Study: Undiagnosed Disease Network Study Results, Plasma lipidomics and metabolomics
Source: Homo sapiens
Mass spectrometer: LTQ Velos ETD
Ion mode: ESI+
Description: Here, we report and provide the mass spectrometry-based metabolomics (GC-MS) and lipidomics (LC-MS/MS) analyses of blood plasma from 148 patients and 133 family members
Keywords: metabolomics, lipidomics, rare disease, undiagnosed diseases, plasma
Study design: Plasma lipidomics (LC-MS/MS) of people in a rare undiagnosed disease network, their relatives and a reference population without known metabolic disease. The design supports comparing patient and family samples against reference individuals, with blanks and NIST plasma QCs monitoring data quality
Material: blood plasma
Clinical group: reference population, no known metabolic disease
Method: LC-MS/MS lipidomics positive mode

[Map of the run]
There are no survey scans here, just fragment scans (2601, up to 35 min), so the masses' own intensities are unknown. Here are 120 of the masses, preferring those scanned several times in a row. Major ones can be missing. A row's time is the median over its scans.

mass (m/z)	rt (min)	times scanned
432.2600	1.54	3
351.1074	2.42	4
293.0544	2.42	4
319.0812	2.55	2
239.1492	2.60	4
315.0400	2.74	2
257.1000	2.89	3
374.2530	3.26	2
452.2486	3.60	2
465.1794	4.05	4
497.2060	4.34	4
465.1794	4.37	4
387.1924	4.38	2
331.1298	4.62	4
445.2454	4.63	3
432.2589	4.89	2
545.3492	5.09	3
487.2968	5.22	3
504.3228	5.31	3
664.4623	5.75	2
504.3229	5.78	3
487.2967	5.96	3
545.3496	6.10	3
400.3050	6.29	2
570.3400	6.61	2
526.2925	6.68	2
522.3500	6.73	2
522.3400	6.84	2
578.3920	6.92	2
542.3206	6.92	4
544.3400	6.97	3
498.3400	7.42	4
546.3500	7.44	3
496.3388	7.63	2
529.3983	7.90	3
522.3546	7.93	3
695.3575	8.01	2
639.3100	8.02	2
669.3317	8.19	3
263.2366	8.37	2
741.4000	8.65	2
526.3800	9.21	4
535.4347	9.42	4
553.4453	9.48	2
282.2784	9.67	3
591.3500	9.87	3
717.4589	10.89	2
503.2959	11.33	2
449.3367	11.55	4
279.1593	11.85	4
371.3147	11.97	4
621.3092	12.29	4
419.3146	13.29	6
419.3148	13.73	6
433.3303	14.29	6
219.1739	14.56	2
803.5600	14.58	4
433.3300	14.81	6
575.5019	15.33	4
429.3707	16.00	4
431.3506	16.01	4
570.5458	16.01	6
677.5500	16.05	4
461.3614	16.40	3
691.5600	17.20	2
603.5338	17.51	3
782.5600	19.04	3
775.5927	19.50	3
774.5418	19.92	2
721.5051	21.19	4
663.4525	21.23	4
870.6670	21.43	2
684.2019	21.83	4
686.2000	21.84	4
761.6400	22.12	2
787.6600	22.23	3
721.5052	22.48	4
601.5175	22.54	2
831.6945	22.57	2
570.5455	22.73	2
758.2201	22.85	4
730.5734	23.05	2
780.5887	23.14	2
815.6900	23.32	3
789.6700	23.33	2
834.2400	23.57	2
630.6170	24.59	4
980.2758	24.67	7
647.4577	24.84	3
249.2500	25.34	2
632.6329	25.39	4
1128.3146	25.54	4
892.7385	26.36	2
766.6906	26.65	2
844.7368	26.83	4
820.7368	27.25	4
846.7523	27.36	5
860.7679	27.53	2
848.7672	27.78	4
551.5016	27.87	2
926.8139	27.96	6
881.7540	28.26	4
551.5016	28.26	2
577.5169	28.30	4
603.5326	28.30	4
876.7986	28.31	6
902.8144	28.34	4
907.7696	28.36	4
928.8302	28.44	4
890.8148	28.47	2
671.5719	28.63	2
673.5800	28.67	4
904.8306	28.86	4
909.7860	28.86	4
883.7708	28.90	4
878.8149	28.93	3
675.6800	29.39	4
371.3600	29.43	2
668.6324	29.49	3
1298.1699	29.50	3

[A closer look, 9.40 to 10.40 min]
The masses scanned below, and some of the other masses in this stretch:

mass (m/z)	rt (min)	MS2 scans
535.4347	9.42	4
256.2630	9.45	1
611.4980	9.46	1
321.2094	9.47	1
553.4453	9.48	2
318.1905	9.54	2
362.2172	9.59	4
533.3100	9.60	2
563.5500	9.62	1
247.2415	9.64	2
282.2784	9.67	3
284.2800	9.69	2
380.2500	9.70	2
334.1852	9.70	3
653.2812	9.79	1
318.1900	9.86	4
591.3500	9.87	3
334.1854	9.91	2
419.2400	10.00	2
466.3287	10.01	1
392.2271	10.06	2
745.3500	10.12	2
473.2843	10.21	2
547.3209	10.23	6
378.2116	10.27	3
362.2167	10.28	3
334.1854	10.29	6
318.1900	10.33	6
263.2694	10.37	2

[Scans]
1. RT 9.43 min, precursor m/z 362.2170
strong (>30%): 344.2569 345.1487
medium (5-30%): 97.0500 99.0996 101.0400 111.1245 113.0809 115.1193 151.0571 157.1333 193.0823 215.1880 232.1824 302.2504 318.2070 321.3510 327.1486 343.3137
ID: Best ion formula, uncertain: C17H32NO7+. A better scan would help confirm this. Some main peaks are unassigned, so the spectrum may be mixed.

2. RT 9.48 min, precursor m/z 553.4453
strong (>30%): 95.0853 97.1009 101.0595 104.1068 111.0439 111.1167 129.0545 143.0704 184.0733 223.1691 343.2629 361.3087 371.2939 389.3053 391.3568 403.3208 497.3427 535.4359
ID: Mass differences fit H2O to 535.4359. Small ions: 129.0545 C6H9O3+, 111.0439 C6H7O2+, 104.1068 C5H14NO+, 101.0595 C5H9O2+, 97.1009 C7H13+. Commonly read as 104.1068 (choline), though other structures fit.

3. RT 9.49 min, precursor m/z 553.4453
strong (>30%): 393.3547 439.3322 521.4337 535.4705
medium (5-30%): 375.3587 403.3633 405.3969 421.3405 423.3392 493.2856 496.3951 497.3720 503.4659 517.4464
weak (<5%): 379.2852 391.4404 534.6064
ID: Best ion formula, uncertain: C33H61O6+. Another ion of the same compound would help confirm this. Some main peaks are unassigned, so the spectrum may be mixed.

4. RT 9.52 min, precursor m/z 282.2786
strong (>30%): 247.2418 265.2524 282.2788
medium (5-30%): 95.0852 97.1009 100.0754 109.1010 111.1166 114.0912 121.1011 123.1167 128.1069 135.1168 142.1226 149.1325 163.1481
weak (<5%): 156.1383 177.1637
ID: Mass differences fit NH3 to 265.2524, H2O + NH3 to 247.2418. A weak lead: FA 18:1 amide, C18H35NO, [M+H]+. (p = 0.50)

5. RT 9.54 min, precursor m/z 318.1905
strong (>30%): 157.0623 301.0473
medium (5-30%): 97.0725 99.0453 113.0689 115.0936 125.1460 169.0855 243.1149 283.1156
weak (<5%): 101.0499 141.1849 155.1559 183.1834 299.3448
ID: Ion formula C15H28NO6+; adduct and structure open. A better scan would help confirm this. Some main peaks are unassigned, so the spectrum may be mixed.

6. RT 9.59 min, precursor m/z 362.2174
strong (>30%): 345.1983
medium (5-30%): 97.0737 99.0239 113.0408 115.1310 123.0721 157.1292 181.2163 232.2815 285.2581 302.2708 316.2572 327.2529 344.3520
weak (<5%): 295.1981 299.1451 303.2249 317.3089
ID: Ion formula C17H32NO7+; adduct and structure open. A better scan would help confirm this. Some main peaks are unassigned, so the spectrum may be mixed.

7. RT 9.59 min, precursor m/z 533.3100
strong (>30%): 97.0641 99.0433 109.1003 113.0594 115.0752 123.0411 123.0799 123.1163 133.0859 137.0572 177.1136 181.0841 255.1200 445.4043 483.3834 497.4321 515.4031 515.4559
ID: Best ion formula, uncertain: C30H45O8+.

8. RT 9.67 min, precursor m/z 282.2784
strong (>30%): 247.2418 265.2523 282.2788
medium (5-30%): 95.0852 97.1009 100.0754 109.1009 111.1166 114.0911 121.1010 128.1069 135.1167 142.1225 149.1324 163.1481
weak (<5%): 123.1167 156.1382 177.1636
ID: Ion formula C18H36NO+; adduct and structure open. (p = 1.00) Likely class: Fatty Acyls.

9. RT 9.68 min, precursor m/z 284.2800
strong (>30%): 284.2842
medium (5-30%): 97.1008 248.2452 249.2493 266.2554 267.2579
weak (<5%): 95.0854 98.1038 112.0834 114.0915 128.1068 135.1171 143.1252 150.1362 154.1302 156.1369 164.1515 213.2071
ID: Not annotated.

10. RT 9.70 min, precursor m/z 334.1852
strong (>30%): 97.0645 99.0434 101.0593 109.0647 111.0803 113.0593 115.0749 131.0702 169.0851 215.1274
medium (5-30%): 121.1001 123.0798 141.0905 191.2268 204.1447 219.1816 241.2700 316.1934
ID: Likely formula C15H24O7 ([M+NH4]+, ion C15H28NO7+). A better scan would help confirm this. (p = 0.75)

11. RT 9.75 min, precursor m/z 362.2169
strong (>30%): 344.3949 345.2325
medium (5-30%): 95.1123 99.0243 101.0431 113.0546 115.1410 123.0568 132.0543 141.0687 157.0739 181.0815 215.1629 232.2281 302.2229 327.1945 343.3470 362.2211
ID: Ion formula C17H32NO7+; adduct and structure open. A better scan would help confirm this. Some main peaks are unassigned, so the spectrum may be mixed.

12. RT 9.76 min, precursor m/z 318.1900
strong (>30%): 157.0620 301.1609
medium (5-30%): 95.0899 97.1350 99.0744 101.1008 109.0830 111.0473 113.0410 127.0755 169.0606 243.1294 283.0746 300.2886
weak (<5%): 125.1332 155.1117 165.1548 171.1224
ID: Best ion formula, uncertain: C15H28NO6+. A better scan would help confirm this. Some main peaks are unassigned, so the spectrum may be mixed.

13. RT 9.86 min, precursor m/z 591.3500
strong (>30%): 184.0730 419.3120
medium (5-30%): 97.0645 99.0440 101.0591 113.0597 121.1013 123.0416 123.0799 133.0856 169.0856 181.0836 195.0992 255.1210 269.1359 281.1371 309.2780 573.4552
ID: Small ions: 133.0856 C6H13O3+, 121.1013 C9H13+, 113.0597 C6H9O2+, 99.0440 C5H7O2+, 97.0645 C6H9O+. Commonly read as 133.0856 (polyethylene glycol unit), though other structures fit.

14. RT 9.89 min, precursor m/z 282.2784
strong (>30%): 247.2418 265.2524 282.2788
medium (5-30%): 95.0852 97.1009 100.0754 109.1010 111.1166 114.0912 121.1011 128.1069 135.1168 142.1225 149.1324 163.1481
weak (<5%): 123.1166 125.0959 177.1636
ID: Mass differences fit NH3 to 265.2524, H2O + NH3 to 247.2418. Peaks explained: 265.2524 C18H33O+, 247.2418 C18H31+, 97.1009 C7H13+. A weak lead: FA 18:1 amide, C18H35NO, [M+H]+. (p = 0.53)

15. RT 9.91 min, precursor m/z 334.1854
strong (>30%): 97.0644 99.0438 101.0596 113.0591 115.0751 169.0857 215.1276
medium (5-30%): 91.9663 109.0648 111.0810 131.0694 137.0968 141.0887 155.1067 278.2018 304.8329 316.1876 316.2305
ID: Likely formula C15H24O7 ([M+NH4]+, ion C15H28NO7+). A better scan would help confirm this. (p = 0.71)

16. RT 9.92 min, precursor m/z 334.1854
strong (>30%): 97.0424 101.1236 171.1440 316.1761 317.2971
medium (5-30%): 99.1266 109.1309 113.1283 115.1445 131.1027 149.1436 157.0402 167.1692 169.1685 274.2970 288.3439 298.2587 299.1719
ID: Mass differences fit H2O to 316.1761. Ion formula C15H28NO7+; adduct and structure open. A better scan would help confirm this. Some main peaks are unassigned, so the spectrum may be mixed.

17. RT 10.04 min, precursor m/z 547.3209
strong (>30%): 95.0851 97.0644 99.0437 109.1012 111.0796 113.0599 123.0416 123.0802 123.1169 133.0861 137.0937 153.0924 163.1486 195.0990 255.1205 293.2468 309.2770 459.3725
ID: Small ions: 133.0861 C6H13O3+, 123.0802 C8H11O+, 109.1012 C8H13+, 99.0437 C5H7O2+, 97.0644 C6H9O+. Commonly read as 133.0861 (polyethylene glycol unit), though other structures fit.

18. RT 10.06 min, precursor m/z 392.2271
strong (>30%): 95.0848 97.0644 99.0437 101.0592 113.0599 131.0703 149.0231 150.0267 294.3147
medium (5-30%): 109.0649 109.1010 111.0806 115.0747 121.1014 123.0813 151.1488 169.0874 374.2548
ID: Small ions: 131.0703 C6H11O3+, 113.0599 C6H9O2+, 99.0437 C5H7O2+, 97.0644 C6H9O+, 95.0848 C7H11+. Tentative formulas, best first: C18H34NO8+, score 0.59. The first would be C18H30O8 as [M+NH4]+.

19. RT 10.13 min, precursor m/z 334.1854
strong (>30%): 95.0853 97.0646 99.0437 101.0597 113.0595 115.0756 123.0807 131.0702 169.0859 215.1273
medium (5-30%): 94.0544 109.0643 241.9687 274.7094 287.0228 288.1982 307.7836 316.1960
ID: Likely formula C15H24O7 ([M+NH4]+, ion C15H28NO7+). A better scan would help confirm this. (p = 0.75)

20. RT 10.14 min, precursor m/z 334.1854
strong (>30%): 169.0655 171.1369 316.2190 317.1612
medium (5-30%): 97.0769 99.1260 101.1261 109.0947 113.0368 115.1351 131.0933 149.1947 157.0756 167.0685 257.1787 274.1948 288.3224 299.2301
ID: Ion formula C15H28NO7+; adduct and structure open. A better scan would help confirm this. Some main peaks are unassigned, so the spectrum may be mixed.

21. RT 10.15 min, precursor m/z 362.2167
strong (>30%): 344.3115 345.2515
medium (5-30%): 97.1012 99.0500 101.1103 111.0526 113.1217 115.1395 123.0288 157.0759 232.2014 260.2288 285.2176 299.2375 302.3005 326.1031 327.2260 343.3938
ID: Ion formula C17H32NO7+; adduct and structure open. A better scan would help confirm this. Some main peaks are unassigned, so the spectrum may be mixed.

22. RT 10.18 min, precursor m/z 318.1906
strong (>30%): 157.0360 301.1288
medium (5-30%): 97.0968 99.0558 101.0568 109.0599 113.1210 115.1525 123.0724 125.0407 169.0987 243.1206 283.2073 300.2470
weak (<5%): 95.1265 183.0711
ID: Ion formula C15H28NO6+; adduct and structure open. A better scan would help confirm this. Some main peaks are unassigned, so the spectrum may be mixed.

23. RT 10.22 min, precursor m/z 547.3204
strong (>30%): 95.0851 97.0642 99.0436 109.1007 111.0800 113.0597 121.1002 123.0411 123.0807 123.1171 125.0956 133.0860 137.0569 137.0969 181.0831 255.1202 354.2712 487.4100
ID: Small ions: 133.0860 C6H13O3+, 123.0807 C8H11O+, 113.0597 C6H9O2+, 111.0800 C7H11O+, 109.1007 C8H13+. Commonly read as 133.0860 (polyethylene glycol unit), though other structures fit.

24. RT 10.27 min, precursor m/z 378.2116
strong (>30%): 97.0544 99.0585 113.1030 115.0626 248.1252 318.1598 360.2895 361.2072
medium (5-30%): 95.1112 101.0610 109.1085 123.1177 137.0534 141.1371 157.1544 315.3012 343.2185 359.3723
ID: Unassigned.

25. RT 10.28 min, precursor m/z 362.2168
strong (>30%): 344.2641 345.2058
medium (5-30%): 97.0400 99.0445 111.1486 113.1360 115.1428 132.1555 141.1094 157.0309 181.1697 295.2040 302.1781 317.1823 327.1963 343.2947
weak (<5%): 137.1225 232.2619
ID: Ion formula C17H32NO7+; adduct and structure open. A better scan would help confirm this. Some main peaks are unassigned, so the spectrum may be mixed.

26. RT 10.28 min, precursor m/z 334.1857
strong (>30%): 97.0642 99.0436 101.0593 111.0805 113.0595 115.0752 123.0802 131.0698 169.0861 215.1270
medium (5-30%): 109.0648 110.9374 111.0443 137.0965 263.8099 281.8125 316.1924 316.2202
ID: Likely formula C15H24O7 ([M+NH4]+, ion C15H28NO7+). A better scan would help confirm this. (p = 0.74)

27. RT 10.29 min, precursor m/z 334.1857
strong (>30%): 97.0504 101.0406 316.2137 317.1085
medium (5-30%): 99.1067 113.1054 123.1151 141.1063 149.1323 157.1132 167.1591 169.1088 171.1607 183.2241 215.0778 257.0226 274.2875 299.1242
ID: Best ion formula, uncertain: C15H28NO7+. A better scan would help confirm this. Some main peaks are unassigned, so the spectrum may be mixed.

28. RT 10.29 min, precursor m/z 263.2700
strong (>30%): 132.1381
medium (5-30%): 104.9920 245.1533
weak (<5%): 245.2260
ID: Best ion formula, uncertain: C14H35N2O2+. (p = 0.74)

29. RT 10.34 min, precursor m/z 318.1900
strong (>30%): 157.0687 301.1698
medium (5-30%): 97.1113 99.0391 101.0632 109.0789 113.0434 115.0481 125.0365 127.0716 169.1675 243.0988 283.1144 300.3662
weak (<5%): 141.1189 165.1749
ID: Best ion formula, uncertain: C15H28NO6+. A better scan would help confirm this. Some main peaks are unassigned, so the spectrum may be mixed.

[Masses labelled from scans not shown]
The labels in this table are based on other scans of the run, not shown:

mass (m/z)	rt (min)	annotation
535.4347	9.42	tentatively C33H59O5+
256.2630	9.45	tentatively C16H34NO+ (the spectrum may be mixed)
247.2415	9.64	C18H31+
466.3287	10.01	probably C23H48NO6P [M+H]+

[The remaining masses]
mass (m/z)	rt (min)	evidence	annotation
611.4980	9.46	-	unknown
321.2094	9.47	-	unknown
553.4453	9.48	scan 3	tentatively C33H61O6+ (the spectrum may be mixed)
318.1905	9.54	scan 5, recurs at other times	probably C15H28NO6+ (the spectrum may be mixed) (perhaps background, or a peak's tail)
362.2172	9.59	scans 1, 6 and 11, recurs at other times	tentatively C17H32NO7+ (the spectrum may be mixed) (perhaps background, or a peak's tail)
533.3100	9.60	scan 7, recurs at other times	tentatively C30H45O8+ (perhaps background, or a peak's tail)
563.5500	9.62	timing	probably [2M+H]+ of the molecule that gives 282.2784 (tentatively FA 18:1 amide), usually a lab contaminant
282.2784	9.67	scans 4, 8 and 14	tentatively FA 18:1 amide, C18H35NO [M+H]+, usually a lab contaminant
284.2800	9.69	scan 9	unknown
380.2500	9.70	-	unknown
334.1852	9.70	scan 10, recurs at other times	probably C15H24O7 [M+NH4]+ (perhaps background, or a peak's tail)
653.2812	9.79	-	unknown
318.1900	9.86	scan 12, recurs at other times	tentatively C15H28NO6+ (the spectrum may be mixed) (perhaps background, or a peak's tail)
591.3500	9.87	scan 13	unknown
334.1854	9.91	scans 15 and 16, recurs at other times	probably C15H24O7 [M+NH4]+ (perhaps background, or a peak's tail)
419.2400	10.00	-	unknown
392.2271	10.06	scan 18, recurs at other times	unknown (perhaps background, or a peak's tail)
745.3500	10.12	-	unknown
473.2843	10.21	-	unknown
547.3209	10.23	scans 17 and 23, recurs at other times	unknown (perhaps background, or a peak's tail)
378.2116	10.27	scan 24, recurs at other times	unknown (perhaps background, or a peak's tail)
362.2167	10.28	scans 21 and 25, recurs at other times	probably C17H32NO7+ (the spectrum may be mixed) (perhaps background, or a peak's tail)
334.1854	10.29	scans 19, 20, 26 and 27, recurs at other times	probably C15H24O7 [M+NH4]+ (perhaps background, or a peak's tail)
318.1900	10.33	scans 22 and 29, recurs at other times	probably C15H28NO6+ (the spectrum may be mixed) (perhaps background, or a peak's tail)
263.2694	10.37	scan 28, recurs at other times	tentatively C14H35N2O2+ (perhaps background, or a peak's tail)

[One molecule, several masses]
- At 9.67 min, 2 masses probably come from one molecule, tentatively FA 18:1 amide (C18H35NO), usually a lab contaminant: 282.2784 [M+H]+ and 563.5500 [2M+H]+.